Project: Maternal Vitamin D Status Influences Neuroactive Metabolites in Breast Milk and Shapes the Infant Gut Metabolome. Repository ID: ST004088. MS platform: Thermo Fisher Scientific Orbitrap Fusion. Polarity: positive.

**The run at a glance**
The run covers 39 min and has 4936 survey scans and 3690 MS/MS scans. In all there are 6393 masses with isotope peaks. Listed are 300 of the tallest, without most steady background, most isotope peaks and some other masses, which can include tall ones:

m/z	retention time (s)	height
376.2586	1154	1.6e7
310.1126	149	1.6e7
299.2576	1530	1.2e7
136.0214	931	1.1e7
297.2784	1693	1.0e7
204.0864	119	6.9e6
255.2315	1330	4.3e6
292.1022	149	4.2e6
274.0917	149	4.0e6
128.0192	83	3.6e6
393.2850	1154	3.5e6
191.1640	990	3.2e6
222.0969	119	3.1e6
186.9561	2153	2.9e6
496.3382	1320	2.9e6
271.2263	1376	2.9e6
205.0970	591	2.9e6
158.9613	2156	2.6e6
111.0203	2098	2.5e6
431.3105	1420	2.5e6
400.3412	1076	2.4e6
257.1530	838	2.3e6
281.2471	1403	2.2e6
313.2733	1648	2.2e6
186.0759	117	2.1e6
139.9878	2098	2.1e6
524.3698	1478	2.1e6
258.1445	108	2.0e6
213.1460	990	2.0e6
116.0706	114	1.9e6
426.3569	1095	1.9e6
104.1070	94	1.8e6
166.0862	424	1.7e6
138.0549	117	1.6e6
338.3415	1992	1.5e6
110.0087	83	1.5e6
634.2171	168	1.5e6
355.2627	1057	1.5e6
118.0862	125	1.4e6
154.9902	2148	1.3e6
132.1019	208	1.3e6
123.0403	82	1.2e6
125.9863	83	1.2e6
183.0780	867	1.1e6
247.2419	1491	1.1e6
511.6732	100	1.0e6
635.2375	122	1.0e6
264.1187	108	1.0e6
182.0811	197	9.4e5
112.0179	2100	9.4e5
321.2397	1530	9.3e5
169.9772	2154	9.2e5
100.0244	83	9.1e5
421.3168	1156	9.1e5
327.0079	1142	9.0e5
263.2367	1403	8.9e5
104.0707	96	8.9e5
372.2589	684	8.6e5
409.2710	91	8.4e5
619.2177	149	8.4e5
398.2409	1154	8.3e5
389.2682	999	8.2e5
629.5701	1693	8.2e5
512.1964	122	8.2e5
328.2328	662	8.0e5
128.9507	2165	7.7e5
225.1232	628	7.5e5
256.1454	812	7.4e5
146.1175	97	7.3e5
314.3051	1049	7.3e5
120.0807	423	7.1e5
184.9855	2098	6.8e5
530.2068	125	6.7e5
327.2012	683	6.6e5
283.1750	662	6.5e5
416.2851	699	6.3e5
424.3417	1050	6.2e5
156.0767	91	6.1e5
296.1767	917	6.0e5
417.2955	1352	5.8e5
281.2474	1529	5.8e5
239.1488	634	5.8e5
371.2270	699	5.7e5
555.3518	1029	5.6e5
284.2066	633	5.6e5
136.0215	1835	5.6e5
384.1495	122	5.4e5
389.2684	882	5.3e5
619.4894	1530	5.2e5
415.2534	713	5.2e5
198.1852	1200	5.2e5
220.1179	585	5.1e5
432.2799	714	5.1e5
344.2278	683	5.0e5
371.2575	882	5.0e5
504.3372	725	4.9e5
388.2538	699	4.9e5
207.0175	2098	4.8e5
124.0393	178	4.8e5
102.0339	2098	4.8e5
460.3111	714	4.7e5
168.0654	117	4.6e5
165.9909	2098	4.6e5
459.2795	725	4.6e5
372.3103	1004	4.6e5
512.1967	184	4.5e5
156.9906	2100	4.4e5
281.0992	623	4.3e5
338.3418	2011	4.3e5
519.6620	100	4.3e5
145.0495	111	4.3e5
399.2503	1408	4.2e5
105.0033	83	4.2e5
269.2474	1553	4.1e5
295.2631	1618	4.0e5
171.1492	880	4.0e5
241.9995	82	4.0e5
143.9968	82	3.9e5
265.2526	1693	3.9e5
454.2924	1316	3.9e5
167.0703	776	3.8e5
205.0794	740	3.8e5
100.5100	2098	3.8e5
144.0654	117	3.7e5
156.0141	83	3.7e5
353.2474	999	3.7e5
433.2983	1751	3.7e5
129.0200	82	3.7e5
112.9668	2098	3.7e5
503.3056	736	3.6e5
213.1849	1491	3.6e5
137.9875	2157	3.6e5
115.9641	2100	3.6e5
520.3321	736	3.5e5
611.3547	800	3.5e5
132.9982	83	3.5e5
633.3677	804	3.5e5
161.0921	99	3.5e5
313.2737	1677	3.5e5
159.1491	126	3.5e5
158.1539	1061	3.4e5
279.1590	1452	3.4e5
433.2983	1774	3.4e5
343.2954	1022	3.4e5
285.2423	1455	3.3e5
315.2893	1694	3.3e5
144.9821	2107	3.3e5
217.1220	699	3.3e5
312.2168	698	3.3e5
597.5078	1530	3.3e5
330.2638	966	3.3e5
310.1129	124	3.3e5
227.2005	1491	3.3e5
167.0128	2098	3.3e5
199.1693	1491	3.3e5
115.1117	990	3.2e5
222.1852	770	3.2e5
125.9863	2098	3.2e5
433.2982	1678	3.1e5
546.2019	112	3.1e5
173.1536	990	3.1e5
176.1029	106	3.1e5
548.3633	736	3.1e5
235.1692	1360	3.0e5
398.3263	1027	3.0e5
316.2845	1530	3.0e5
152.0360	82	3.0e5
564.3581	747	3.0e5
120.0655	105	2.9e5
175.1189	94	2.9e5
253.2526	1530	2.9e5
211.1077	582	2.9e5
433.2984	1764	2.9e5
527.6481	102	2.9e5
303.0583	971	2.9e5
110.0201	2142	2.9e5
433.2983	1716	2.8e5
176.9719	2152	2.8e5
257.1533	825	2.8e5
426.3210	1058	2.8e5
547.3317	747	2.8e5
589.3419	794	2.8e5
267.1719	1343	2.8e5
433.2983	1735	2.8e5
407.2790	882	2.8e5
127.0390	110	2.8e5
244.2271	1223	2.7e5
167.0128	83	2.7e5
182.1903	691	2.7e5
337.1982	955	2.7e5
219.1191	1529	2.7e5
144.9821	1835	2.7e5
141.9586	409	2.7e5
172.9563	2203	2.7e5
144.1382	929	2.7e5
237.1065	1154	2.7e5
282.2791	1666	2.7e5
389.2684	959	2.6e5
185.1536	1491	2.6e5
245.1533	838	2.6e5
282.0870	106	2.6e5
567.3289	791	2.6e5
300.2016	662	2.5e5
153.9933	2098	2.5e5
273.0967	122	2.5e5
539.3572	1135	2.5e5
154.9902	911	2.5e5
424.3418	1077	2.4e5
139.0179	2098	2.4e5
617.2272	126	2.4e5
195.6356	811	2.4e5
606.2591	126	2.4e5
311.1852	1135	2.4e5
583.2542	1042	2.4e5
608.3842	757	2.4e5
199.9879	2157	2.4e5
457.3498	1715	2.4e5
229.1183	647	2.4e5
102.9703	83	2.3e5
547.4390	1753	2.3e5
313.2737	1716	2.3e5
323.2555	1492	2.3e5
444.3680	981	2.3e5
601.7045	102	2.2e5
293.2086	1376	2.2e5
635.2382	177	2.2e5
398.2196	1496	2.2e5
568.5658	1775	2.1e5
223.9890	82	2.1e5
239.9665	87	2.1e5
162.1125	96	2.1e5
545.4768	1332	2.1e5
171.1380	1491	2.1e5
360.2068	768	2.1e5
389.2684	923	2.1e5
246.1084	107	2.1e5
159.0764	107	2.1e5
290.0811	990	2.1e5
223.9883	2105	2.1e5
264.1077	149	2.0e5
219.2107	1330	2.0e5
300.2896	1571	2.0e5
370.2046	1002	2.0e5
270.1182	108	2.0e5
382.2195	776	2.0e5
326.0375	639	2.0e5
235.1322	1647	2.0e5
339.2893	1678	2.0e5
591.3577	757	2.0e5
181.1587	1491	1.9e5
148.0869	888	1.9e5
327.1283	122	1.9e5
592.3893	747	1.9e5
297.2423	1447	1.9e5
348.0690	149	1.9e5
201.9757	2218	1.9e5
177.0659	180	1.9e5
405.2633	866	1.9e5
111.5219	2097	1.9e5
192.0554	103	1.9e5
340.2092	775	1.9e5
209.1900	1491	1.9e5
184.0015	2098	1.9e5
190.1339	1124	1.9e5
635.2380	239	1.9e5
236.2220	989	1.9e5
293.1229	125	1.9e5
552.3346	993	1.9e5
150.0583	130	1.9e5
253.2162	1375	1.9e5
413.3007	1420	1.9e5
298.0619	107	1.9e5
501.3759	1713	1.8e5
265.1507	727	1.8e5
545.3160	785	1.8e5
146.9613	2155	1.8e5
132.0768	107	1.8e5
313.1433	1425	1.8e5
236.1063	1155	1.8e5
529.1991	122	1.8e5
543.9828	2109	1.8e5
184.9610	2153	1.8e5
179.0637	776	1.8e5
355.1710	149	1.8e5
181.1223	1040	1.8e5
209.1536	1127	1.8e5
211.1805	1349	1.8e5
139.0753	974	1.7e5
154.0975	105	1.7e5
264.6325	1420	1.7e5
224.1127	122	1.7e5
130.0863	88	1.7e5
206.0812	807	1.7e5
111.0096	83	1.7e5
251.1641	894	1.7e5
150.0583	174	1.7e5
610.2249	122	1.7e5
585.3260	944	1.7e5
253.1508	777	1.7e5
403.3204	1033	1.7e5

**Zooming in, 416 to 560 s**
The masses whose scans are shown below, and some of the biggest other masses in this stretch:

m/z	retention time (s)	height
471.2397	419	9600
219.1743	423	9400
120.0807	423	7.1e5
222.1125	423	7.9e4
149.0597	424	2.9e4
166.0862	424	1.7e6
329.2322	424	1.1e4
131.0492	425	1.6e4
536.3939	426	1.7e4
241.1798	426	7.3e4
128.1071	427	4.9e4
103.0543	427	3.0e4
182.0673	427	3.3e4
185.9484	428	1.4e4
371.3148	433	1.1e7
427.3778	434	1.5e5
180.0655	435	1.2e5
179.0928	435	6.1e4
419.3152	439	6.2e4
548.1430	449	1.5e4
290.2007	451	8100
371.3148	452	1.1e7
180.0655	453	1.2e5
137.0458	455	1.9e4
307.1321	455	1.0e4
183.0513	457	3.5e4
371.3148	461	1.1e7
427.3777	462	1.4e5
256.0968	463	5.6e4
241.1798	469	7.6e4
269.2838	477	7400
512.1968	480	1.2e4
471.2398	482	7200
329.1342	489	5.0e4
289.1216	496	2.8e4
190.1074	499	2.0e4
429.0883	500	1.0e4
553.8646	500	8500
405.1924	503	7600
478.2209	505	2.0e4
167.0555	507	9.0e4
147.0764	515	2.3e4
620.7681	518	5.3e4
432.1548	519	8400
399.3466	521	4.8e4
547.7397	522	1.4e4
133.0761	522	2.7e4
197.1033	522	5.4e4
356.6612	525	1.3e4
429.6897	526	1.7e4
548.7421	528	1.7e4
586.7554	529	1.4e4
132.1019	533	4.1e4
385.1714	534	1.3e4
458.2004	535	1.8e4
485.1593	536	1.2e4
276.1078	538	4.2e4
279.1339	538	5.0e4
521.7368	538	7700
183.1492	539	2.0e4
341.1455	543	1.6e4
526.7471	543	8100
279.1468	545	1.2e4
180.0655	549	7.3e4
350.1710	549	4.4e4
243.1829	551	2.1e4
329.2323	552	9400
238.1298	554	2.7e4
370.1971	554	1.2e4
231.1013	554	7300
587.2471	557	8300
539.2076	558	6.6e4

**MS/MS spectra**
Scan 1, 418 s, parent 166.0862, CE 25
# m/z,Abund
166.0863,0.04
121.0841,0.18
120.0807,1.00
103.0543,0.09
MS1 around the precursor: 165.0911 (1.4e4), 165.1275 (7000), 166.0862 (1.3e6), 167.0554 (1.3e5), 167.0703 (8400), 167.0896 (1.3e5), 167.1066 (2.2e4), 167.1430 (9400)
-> Ion formula C9H12NO2+; adduct and structure open.
Annotated peaks:
  103.0543 = C8H7+
  120.0807 = C8H10N+
  166.0863 = C9H12NO2+ (precursor)

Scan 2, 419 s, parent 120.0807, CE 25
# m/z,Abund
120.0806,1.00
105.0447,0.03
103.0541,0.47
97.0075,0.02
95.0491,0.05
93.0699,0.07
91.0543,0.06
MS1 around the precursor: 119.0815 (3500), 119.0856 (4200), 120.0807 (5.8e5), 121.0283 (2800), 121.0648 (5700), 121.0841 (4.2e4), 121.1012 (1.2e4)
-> Comes out with scan 1, whose fragments include this mass, so it may be a piece broken off in the ion source. Without that clue: Ion formula C8H10N+; adduct and structure open. May be an in-source fragment.
Annotated peaks:
  91.0543 = C7H7+
  93.0699 = C7H9+
  103.0541 = C8H7+
  120.0806 = C8H10N+ (precursor)

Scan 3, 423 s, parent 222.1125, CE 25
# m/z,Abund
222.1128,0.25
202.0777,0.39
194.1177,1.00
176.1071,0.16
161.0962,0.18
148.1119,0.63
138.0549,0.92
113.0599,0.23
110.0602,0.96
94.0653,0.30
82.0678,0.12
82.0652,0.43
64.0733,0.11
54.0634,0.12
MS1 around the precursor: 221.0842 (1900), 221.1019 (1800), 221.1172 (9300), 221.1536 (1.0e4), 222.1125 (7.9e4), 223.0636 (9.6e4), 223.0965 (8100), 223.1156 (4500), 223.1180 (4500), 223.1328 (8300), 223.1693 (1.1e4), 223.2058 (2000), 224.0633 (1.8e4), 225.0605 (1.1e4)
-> Ion C12H16NO3+, likely [M+H]+ of C12H15NO3; structure open.
Annotated peaks:
  82.0652 = C5H8N+
  94.0653 = C6H8N+
  110.0602 = C6H8NO+
  113.0599 = C6H9O2+
  138.0549 = C7H8NO2+
  148.1119 = C10H14N+
  161.0962 = C11H13O+
  176.1071 = C11H14NO+
  194.1177 = C11H16NO2+
  222.1128 = C12H16NO3+ (precursor)
Ranked candidates for C12H15NO3 [M+H]+:
  CCC(C)C1C(=O)OCc2ccc(C=O)n21: 0.24
  Cc1ccc(C=O)n1C1C(=O)OC(C)C1C (in silico): 0.03
  something else: 0.73

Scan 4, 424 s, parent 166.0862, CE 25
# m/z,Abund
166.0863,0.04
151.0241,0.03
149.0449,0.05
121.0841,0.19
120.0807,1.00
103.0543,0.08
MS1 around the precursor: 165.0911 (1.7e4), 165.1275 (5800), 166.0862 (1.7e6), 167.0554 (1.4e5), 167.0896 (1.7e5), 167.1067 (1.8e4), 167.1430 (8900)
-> Putatively Phenylalanine (C9H11NO2, [M+H]+): O=C(O)C(N)Cc1ccccc1.
Annotated peaks:
  103.0543 = C8H7+
  120.0807 = C8H10N+
  166.0863 = C9H12NO2+ (precursor)

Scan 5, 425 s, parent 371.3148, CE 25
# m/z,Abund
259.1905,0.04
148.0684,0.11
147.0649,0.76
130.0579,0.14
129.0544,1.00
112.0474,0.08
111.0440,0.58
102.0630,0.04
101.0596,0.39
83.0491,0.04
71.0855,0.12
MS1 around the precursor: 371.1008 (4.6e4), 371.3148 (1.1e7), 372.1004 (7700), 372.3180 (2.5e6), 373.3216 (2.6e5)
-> [M+H]+ of Di(2-ethylhexyl) adipate (C22H42O4); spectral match. CCCCC(CC)COC(=O)CCCCC(=O)OCC(CC)CCCC.
Annotated peaks:
  71.0855 = C5H11+
  83.0491 = C5H7O+
  101.0596 = C5H9O2+
  111.0440 = C6H7O2+
  129.0544 = C6H9O3+
  147.0649 = C6H11O4+
  259.1905 = C14H27O4+

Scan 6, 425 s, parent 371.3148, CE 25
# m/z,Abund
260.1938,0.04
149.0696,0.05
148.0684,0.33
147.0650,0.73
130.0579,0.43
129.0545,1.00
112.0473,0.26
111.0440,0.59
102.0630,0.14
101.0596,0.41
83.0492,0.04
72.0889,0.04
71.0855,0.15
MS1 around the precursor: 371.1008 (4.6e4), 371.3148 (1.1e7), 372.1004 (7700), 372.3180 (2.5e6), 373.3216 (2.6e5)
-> Level 3: C22H42O4 | [M+H]+ | Di(2-ethylhexyl) adipate or isomer | CCCCC(CC)COC(=O)CCCCC(=O)OCC(CC)CCCC.
Annotated peaks:
  71.0855 = C5H11+
  83.0492 = C5H7O+
  101.0596 = C5H9O2+
  111.0440 = C6H7O2+
  129.0545 = C6H9O3+
  147.0650 = C6H11O4+

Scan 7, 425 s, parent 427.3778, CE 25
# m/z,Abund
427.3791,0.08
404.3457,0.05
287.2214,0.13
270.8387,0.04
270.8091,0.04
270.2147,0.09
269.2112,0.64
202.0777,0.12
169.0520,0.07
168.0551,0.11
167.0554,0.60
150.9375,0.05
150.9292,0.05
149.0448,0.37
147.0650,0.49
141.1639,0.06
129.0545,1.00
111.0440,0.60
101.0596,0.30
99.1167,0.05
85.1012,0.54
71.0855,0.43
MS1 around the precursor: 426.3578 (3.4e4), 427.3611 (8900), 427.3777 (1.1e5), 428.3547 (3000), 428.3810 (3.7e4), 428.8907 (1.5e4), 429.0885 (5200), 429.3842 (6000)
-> Ion C26H51O4+, likely [M+H]+ of C26H50O4; structure open.
Annotated peaks:
  71.0855 = C5H11+
  85.1012 = C6H13+
  99.1167 = C7H15+
  101.0596 = C5H9O2+
  111.0440 = C6H7O2+
  129.0545 = C6H9O3+
  141.1639 = C10H21+
  147.0650 = C6H11O4+
  269.2112 = C16H29O3+
  287.2214 = C16H31O4+
  427.3791 = C26H51O4+ (precursor)
Ranked candidates for C26H50O4 [M+H]+:
  bis(8-methylnonyl) hexanedioate, CC(C)CCCCCCCOC(=O)CCCCC(=O)OCCCCCCCC(C)C: 0.21
  didecyl hexanedioate, CCCCCCCCCCOC(=O)CCCCC(=O)OCCCCCCCCCC: 0.05
  CC(C)CCCC(C)CCOC(=O)CCCCC(=O)OCCC(C)CCCC(C)C (in silico): 0.04
  bis(5-methyl-2-propan-2-ylhexyl) hexanedioate, CC(C)CCC(COC(=O)CCCCC(=O)OCC(CCC(C)C)C(C)C)C(C)C: 0.04
  bis(2-ethyloctyl) hexanedioate, CCCCCCC(CC)COC(=O)CCCCC(=O)OCC(CC)CCCCCC: 0.04
  something else: 0.62

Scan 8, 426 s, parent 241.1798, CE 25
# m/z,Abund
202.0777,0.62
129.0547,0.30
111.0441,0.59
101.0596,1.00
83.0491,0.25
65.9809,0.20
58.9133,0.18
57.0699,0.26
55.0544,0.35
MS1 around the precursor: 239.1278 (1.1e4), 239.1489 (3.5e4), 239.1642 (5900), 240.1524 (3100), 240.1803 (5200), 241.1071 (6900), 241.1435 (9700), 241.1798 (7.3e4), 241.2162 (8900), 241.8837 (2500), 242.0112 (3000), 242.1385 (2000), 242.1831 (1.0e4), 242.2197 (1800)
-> Ion formula C14H25O3+; adduct and structure open.
Annotated peaks:
  55.0544 = C4H7+
  57.0699 = C4H9+
  83.0491 = C5H7O+
  101.0596 = C5H9O2+
  111.0441 = C6H7O2+
  129.0547 = C6H9O3+

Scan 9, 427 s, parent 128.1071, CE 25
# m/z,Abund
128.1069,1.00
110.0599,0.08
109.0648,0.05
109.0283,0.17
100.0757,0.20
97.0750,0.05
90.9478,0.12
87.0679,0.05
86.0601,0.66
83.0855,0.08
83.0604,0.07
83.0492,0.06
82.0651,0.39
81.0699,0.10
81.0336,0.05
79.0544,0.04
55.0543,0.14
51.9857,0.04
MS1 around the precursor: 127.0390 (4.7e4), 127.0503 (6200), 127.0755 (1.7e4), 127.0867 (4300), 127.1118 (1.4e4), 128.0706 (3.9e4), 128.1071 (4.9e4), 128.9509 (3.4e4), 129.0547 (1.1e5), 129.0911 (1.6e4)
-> Ion formula C7H14NO+; adduct and structure open.
Annotated peaks:
  55.0543 = C4H7+
  79.0544 = C6H7+
  81.0699 = C6H9+
  82.0651 = C5H8N+
  83.0492 = C5H7O+
  83.0855 = C6H11+
  86.0601 = C4H8NO+
  100.0757 = C5H10NO+
  128.1069 = C7H14NO+ (precursor)

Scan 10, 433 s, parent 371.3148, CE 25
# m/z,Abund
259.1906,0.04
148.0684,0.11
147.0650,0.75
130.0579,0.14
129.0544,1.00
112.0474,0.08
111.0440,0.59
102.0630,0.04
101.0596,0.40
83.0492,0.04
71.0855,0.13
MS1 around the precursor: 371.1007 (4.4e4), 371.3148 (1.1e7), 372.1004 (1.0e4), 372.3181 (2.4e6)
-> Level 2: Di(2-ethylhexyl) adipate | C22H42O4 | [M+H]+ | CCCCC(CC)COC(=O)CCCCC(=O)OCC(CC)CCCC.
Annotated peaks:
  71.0855 = C5H11+
  83.0492 = C5H7O+
  101.0596 = C5H9O2+
  111.0440 = C6H7O2+
  129.0544 = C6H9O3+
  147.0650 = C6H11O4+
  259.1906 = C14H27O4+

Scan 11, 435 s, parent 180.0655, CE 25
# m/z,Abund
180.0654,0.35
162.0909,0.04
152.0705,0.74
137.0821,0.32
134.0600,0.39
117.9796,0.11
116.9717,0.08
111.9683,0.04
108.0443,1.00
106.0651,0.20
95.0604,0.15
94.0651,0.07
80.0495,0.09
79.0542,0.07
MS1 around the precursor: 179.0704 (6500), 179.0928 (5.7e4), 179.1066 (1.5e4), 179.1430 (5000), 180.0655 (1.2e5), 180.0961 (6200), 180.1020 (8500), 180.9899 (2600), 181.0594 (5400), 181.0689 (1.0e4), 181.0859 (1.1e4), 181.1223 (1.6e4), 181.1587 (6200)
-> Ion formula C9H10NO3+; adduct and structure open.
Annotated peaks:
  79.0542 = C6H7+
  80.0495 = C5H6N+
  94.0651 = C6H8N+
  106.0651 = C7H8N+
  108.0443 = C6H6NO+
  134.0600 = C8H8NO+
  152.0705 = C8H10NO2+
  180.0654 = C9H10NO3+ (precursor)
Ranked candidates:
  2-[2-formyl-5-(hydroxymethyl)pyrrol-1-yl]propanoic acid, CC(C(=O)O)n1c(C=O)ccc1CO as [M+H-H2O]+ (in silico): 0.13
  CC1C(=O)OCc2ccc(C=O)n21 as [M+H]+: 0.11
  something else: 0.76

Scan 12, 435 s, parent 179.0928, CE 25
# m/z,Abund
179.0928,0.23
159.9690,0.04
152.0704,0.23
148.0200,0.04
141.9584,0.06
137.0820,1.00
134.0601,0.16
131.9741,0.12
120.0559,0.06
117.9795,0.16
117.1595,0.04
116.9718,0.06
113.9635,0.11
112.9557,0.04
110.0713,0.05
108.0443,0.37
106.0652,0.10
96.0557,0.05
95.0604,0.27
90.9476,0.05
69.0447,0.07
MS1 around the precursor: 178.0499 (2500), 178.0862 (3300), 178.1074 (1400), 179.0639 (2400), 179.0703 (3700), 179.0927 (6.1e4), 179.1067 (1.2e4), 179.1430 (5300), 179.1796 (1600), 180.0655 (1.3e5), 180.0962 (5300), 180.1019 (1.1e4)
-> Ion formula C8H11N4O+; adduct and structure open.
Annotated peaks:
  69.0447 = C3H5N2+
  95.0604 = C5H7N2+
  96.0557 = C4H6N3+
  106.0652 = C7H8N+
  108.0443 = C6H6NO+
  110.0713 = C5H8N3+
  120.0559 = C6H6N3+
  137.0820 = C6H9N4+
  179.0928 = C8H11N4O+ (precursor)

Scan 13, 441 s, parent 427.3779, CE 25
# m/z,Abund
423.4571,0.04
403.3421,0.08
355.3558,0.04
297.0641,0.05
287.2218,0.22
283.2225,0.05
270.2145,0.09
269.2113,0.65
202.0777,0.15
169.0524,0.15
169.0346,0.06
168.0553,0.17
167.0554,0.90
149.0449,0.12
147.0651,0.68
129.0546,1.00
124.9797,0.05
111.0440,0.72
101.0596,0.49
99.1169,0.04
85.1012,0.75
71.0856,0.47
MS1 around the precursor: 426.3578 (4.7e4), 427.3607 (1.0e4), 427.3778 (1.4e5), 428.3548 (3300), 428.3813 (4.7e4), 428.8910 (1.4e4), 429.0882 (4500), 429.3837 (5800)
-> Ion C26H51O4+, likely [M+H]+ of C26H50O4; structure open. Class: Fatty Acyls.
Annotated peaks:
  71.0856 = C5H11+
  85.1012 = C6H13+
  99.1169 = C7H15+
  101.0596 = C5H9O2+
  111.0440 = C6H7O2+
  129.0546 = C6H9O3+
  147.0651 = C6H11O4+
  269.2113 = C16H29O3+
  287.2218 = C16H31O4+
  355.3558 = C23H47O2+
Ranked candidates for C26H50O4 [M+H]+:
  bis(8-methylnonyl) hexanedioate, CC(C)CCCCCCCOC(=O)CCCCC(=O)OCCCCCCCC(C)C: 0.21
  didecyl hexanedioate, CCCCCCCCCCOC(=O)CCCCC(=O)OCCCCCCCCCC: 0.05
  CC(C)CCCC(C)CCOC(=O)CCCCC(=O)OCCC(C)CCCC(C)C (in silico): 0.04
  bis(5-methyl-2-propan-2-ylhexyl) hexanedioate, CC(C)CCC(COC(=O)CCCCC(=O)OCC(CCC(C)C)C(C)C)C(C)C: 0.04
  bis(2-ethyloctyl) hexanedioate, CCCCCCC(CC)COC(=O)CCCCC(=O)OCC(CC)CCCCCC: 0.04
  something else: 0.62

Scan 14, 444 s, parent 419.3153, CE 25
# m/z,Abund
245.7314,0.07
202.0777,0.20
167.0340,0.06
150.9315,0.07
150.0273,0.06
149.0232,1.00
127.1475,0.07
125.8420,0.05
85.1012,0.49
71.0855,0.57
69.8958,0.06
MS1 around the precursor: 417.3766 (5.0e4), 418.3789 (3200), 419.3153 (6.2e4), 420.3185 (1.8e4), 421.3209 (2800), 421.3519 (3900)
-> Ion formula C26H43O4+; adduct and structure open.
Annotated peaks:
  71.0855 = C5H11+
  85.1012 = C6H13+
  127.1475 = C9H19+
  149.0232 = C8H5O3+
  167.0340 = C8H7O4+

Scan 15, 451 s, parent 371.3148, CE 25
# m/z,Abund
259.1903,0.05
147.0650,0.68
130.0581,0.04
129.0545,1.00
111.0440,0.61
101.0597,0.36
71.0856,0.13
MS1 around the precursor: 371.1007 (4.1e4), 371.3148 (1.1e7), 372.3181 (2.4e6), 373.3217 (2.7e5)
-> Neutral formula C22H42O4 ([M+H]+); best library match Di(2-ethylhexyl) adipate, SMILES CCCCC(CC)COC(=O)CCCCC(=O)OCC(CC)CCCC.
Annotated peaks:
  71.0856 = C5H11+
  101.0597 = C5H9O2+
  111.0440 = C6H7O2+
  129.0545 = C6H9O3+
  147.0650 = C6H11O4+
  259.1903 = C14H27O4+

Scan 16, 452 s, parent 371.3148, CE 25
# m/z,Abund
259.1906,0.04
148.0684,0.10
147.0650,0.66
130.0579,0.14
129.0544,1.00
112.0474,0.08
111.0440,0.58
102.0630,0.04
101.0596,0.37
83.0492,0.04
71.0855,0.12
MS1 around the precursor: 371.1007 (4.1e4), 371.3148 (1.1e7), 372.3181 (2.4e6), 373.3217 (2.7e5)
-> Level 2: Di(2-ethylhexyl) adipate | C22H42O4 | [M+H]+ | C(C)CCC(CC)COC(=O)CCCCC(=O)OCC(CC)CCCC.
Annotated peaks:
  71.0855 = C5H11+
  83.0492 = C5H7O+
  101.0596 = C5H9O2+
  111.0440 = C6H7O2+
  129.0544 = C6H9O3+
  147.0650 = C6H11O4+
  259.1906 = C14H27O4+

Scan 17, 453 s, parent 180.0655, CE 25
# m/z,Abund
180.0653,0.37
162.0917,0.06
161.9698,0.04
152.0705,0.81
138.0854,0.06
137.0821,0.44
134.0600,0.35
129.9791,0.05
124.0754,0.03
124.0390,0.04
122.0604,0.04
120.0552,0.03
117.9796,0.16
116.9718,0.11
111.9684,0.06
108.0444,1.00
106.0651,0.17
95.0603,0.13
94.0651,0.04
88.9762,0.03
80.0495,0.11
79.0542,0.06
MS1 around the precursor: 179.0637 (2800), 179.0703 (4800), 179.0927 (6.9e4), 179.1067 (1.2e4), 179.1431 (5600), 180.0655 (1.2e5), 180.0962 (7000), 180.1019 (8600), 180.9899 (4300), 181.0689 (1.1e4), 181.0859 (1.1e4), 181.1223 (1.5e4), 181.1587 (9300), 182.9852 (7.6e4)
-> Ion formula C9H10NO3+; adduct and structure open.
Annotated peaks:
  79.0542 = C6H7+
  80.0495 = C5H6N+
  94.0651 = C6H8N+
  106.0651 = C7H8N+
  108.0444 = C6H6NO+
  134.0600 = C8H8NO+
  152.0705 = C8H10NO2+
  180.0653 = C9H10NO3+ (precursor)
Ranked candidates:
  2-[2-formyl-5-(hydroxymethyl)pyrrol-1-yl]propanoic acid, CC(C(=O)O)n1c(C=O)ccc1CO as [M+H-H2O]+ (in silico): 0.13
  CC1C(=O)OCc2ccc(C=O)n21 as [M+H]+: 0.11
  something else: 0.76

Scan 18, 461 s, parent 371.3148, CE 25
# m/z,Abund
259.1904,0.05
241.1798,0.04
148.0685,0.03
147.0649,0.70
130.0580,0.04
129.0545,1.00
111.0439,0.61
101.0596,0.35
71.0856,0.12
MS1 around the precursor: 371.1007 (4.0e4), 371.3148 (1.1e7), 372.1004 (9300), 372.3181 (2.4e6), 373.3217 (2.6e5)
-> C22H42O4, seen as [M+H]+. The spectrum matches Di(2-ethylhexyl) adipate, C(CC)CC(CC)COC(=O)CCCCC(=O)OCC(CC)CCCC (MSI level 2).
Annotated peaks:
  71.0856 = C5H11+
  101.0596 = C5H9O2+
  111.0439 = C6H7O2+
  129.0545 = C6H9O3+
  147.0649 = C6H11O4+
  241.1798 = C14H25O3+
  259.1904 = C14H27O4+

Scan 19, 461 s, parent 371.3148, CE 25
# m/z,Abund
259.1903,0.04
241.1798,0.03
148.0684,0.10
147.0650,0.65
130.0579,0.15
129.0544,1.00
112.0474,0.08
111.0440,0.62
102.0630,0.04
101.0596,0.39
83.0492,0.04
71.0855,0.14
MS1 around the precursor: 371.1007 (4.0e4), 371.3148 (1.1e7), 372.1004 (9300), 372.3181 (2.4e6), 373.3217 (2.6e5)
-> C22H42O4, seen as [M+H]+. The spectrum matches Di(2-ethylhexyl) adipate, CCCCC(CC)COC(=O)CCCCC(=O)OCC(CC)CCCC (MSI level 2).
Annotated peaks:
  71.0855 = C5H11+
  83.0492 = C5H7O+
  101.0596 = C5H9O2+
  111.0440 = C6H7O2+
  129.0544 = C6H9O3+
  147.0650 = C6H11O4+
  241.1798 = C14H25O3+
  259.1903 = C14H27O4+

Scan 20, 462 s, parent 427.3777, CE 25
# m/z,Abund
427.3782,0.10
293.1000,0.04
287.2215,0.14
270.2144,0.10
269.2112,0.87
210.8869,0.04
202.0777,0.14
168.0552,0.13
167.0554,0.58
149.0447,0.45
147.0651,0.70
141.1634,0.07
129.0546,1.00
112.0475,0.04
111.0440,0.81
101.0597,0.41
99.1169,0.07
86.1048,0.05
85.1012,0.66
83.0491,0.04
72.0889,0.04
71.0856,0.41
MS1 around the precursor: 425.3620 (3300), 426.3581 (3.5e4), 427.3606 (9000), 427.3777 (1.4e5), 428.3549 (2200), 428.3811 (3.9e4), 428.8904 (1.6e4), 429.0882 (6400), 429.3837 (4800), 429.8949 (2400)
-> Ion C26H51O4+, likely [M+H]+ of C26H50O4; structure open.
Annotated peaks:
  71.0856 = C5H11+
  83.0491 = C5H7O+
  85.1012 = C6H13+
  99.1169 = C7H15+
  101.0597 = C5H9O2+
  111.0440 = C6H7O2+
  129.0546 = C6H9O3+
  141.1634 = C10H21+
  147.0651 = C6H11O4+
  269.2112 = C16H29O3+
  287.2215 = C16H31O4+
  427.3782 = C26H51O4+ (precursor)
Ranked candidates for C26H50O4 [M+H]+:
  bis(8-methylnonyl) hexanedioate, CC(C)CCCCCCCOC(=O)CCCCC(=O)OCCCCCCCC(C)C: 0.21
  didecyl hexanedioate, CCCCCCCCCCOC(=O)CCCCC(=O)OCCCCCCCCCC: 0.05
  CC(C)CCCC(C)CCOC(=O)CCCCC(=O)OCCC(C)CCCC(C)C (in silico): 0.04
  bis(5-methyl-2-propan-2-ylhexyl) hexanedioate, CC(C)CCC(COC(=O)CCCCC(=O)OCC(CCC(C)C)C(C)C)C(C)C: 0.04
  bis(2-ethyloctyl) hexanedioate, CCCCCCC(CC)COC(=O)CCCCC(=O)OCC(CC)CCCCCC: 0.04
  something else: 0.62

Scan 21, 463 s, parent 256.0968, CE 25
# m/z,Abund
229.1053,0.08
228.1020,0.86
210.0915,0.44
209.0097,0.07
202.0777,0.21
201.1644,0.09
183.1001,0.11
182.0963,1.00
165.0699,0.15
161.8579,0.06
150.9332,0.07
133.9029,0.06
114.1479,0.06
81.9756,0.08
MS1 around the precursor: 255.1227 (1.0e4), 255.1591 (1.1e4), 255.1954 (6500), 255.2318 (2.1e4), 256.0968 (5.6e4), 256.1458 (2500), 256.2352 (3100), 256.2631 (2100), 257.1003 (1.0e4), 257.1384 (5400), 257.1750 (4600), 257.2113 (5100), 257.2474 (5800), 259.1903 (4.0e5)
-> Ion C15H14NO3+, likely [M+H]+ of C15H13NO3; structure open.
Annotated peaks:
  165.0699 = C13H9+
  182.0963 = C13H12N+
  210.0915 = C14H12NO+
  228.1020 = C14H14NO2+
Ranked candidates for C15H13NO3 [M+H]+:
  O=Cc1ccc2n1C(Cc1ccccc1)C(=O)OC2: 0.18
  something else: 0.82

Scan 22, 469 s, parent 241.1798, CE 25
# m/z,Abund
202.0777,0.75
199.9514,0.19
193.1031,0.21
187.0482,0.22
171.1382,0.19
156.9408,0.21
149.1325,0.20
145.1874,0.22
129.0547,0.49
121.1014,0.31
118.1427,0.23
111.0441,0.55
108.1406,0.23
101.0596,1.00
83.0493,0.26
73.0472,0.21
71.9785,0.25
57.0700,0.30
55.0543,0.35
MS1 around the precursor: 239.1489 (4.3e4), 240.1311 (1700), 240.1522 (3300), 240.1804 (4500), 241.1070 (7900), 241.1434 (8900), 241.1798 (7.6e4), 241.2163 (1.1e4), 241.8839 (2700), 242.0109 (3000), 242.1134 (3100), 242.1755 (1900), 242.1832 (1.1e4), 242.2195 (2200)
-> Ion formula C14H25O3+; adduct and structure open.
Annotated peaks:
  55.0543 = C4H7+
  57.0700 = C4H9+
  83.0493 = C5H7O+
  101.0596 = C5H9O2+
  111.0441 = C6H7O2+
  121.1014 = C9H13+
  129.0547 = C6H9O3+
  149.1325 = C11H17+
  171.1382 = C10H19O2+

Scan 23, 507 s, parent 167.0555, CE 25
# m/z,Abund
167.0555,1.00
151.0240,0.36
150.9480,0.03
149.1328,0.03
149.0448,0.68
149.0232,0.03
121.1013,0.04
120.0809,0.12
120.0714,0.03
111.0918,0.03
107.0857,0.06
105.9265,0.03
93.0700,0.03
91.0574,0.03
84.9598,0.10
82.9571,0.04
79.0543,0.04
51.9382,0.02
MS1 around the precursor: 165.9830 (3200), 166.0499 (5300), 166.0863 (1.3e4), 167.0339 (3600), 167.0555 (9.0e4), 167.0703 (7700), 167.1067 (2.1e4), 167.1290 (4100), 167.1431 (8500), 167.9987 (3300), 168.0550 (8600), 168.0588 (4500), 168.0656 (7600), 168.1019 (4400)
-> Reads as siloxane background ion.

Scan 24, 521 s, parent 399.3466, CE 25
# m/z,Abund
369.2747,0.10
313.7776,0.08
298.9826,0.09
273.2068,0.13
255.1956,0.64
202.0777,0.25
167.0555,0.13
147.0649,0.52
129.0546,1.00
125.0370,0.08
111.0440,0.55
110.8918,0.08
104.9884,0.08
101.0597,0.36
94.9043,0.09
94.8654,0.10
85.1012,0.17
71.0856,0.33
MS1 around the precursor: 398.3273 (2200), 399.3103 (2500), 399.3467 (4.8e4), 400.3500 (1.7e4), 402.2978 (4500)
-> Ion C24H47O4+, likely [M+H]+ of C24H46O4; structure open.
Annotated peaks:
  71.0856 = C5H11+
  85.1012 = C6H13+
  101.0597 = C5H9O2+
  111.0440 = C6H7O2+
  129.0546 = C6H9O3+
  147.0649 = C6H11O4+
  255.1956 = C15H27O3+
  273.2068 = C15H29O4+
Ranked candidates for C24H46O4 [M+H]+:
  bis(7-methyloctyl) hexanedioate, CC(C)CCCCCCOC(=O)CCCCC(=O)OCCCCCCC(C)C: 0.21
  bis(3,5,5-trimethylhexyl) hexanedioate, CC(CCOC(=O)CCCCC(=O)OCCC(C)CC(C)(C)C)CC(C)(C)C: 0.05
  something else: 0.74

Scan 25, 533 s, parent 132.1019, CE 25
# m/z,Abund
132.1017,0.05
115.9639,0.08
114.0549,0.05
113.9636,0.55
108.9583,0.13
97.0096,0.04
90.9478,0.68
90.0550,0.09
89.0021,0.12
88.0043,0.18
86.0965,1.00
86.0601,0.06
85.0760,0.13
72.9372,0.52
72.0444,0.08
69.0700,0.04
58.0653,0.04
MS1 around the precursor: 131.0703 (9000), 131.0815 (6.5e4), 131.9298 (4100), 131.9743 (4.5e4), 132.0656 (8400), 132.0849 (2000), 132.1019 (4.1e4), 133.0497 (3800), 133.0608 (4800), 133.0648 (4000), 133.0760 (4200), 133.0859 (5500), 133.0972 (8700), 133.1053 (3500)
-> Ion C6H14NO2+, likely [M+H]+ of C6H13NO2; structure open. Some main peaks are unassigned, so the spectrum may be mixed. The spectrum may be mixed.

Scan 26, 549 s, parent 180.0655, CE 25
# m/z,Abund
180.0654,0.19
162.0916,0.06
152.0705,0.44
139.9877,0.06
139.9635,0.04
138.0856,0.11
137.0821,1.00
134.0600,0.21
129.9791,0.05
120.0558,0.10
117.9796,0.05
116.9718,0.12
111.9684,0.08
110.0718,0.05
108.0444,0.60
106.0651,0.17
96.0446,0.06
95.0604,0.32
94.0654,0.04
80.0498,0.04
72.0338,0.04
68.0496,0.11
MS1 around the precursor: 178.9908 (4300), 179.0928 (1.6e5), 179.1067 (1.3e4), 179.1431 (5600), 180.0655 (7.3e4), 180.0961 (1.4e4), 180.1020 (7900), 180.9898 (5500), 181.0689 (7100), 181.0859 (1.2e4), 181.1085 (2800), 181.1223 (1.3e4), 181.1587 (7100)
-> Ion formula C9H10NO3+; adduct and structure open.

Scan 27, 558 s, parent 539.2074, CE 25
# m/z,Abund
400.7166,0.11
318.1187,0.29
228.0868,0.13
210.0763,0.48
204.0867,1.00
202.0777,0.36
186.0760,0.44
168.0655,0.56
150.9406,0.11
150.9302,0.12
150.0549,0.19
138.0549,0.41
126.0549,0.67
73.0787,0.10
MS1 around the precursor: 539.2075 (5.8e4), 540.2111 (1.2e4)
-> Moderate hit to (NAG)(DAM)-None, CC(=O)NC1C(OC2C(COC(C)=O)OC(O)C(NC(C)=O)C2OC(C)C(=O)O)OC(CO)C(O)C1O; C21H34N2O14 as [M+H]+. The formula is firmer than the structure.
Annotated peaks:
  126.0549 = C6H8NO2+
  138.0549 = C7H8NO2+
  150.0549 = C8H8NO2+
  168.0655 = C8H10NO3+
  186.0760 = C8H12NO4+
  204.0867 = C8H14NO5+
  210.0763 = C10H12NO4+
  228.0868 = C10H14NO5+
  318.1187 = C13H20NO8+

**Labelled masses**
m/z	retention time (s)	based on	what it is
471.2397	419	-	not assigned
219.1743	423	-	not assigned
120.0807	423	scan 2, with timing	C8H10N+, probably an in-source fragment of the molecule that gives 166.0862 (putatively Phenylalanine)
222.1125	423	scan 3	probably C12H15NO3 [M+H]+
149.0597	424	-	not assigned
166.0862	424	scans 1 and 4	putatively Phenylalanine, C9H11NO2 [M+H]+
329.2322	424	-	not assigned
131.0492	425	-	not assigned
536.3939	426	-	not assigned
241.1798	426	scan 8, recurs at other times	C14H25O3+ (perhaps background, or a peak's tail)
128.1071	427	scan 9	C7H14NO+
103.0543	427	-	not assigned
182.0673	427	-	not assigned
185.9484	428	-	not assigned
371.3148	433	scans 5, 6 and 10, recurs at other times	putatively Di(2-ethylhexyl) adipate, C22H42O4 [M+H]+, usually a lab contaminant (perhaps background, or a peak's tail)
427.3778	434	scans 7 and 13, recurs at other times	probably C26H50O4 [M+H]+ (perhaps background, or a peak's tail)
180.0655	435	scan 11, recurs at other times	C9H10NO3+ (perhaps background, or a peak's tail)
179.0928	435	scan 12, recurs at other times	C8H11N4O+ (perhaps background, or a peak's tail)
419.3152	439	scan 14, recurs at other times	C26H43O4+ (perhaps background, or a peak's tail)
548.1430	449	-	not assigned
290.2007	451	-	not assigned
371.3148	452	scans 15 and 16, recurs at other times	putatively Di(2-ethylhexyl) adipate, C22H42O4 [M+H]+, usually a lab contaminant (perhaps background, or a peak's tail)
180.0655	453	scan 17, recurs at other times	C9H10NO3+ (perhaps background, or a peak's tail)
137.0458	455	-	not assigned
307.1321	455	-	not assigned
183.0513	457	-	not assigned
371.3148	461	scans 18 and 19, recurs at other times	putatively Di(2-ethylhexyl) adipate, C22H42O4 [M+H]+, usually a lab contaminant (perhaps background, or a peak's tail)
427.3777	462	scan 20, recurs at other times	probably C26H50O4 [M+H]+ (perhaps background, or a peak's tail)
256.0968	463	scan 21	probably C15H13NO3 [M+H]+
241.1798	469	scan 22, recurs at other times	C14H25O3+ (perhaps background, or a peak's tail)
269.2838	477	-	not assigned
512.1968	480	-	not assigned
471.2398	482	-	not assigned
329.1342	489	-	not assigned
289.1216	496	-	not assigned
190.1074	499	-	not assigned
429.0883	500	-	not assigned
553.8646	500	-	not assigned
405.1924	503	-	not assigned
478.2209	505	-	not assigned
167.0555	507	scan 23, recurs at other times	probably a siloxane background ion (perhaps background, or a peak's tail)
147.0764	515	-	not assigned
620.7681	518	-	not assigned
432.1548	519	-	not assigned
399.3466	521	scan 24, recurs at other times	probably C24H46O4 [M+H]+ (perhaps background, or a peak's tail)
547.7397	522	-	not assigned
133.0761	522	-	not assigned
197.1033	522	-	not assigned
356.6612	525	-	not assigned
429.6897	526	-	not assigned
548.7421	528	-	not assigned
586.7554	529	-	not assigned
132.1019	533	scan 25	probably C6H13NO2 [M+H]+ (the spectrum may be mixed)
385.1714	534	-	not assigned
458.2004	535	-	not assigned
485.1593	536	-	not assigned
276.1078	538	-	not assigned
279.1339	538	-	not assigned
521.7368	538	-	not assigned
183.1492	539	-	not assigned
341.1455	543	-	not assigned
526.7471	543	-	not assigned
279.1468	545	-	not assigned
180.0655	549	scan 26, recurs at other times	probably C9H10NO3+ (perhaps background, or a peak's tail)
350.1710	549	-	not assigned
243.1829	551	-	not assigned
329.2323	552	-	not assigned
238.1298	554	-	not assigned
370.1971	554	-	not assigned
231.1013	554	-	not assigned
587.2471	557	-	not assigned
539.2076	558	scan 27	tentatively (NAG)(DAM)-None or an isomer, C21H34N2O14 [M+H]+

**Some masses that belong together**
- At 424 s, 2 masses probably come from one molecule, putatively Phenylalanine (C9H11NO2): 166.0862 [M+H]+ and 120.0807 fragment.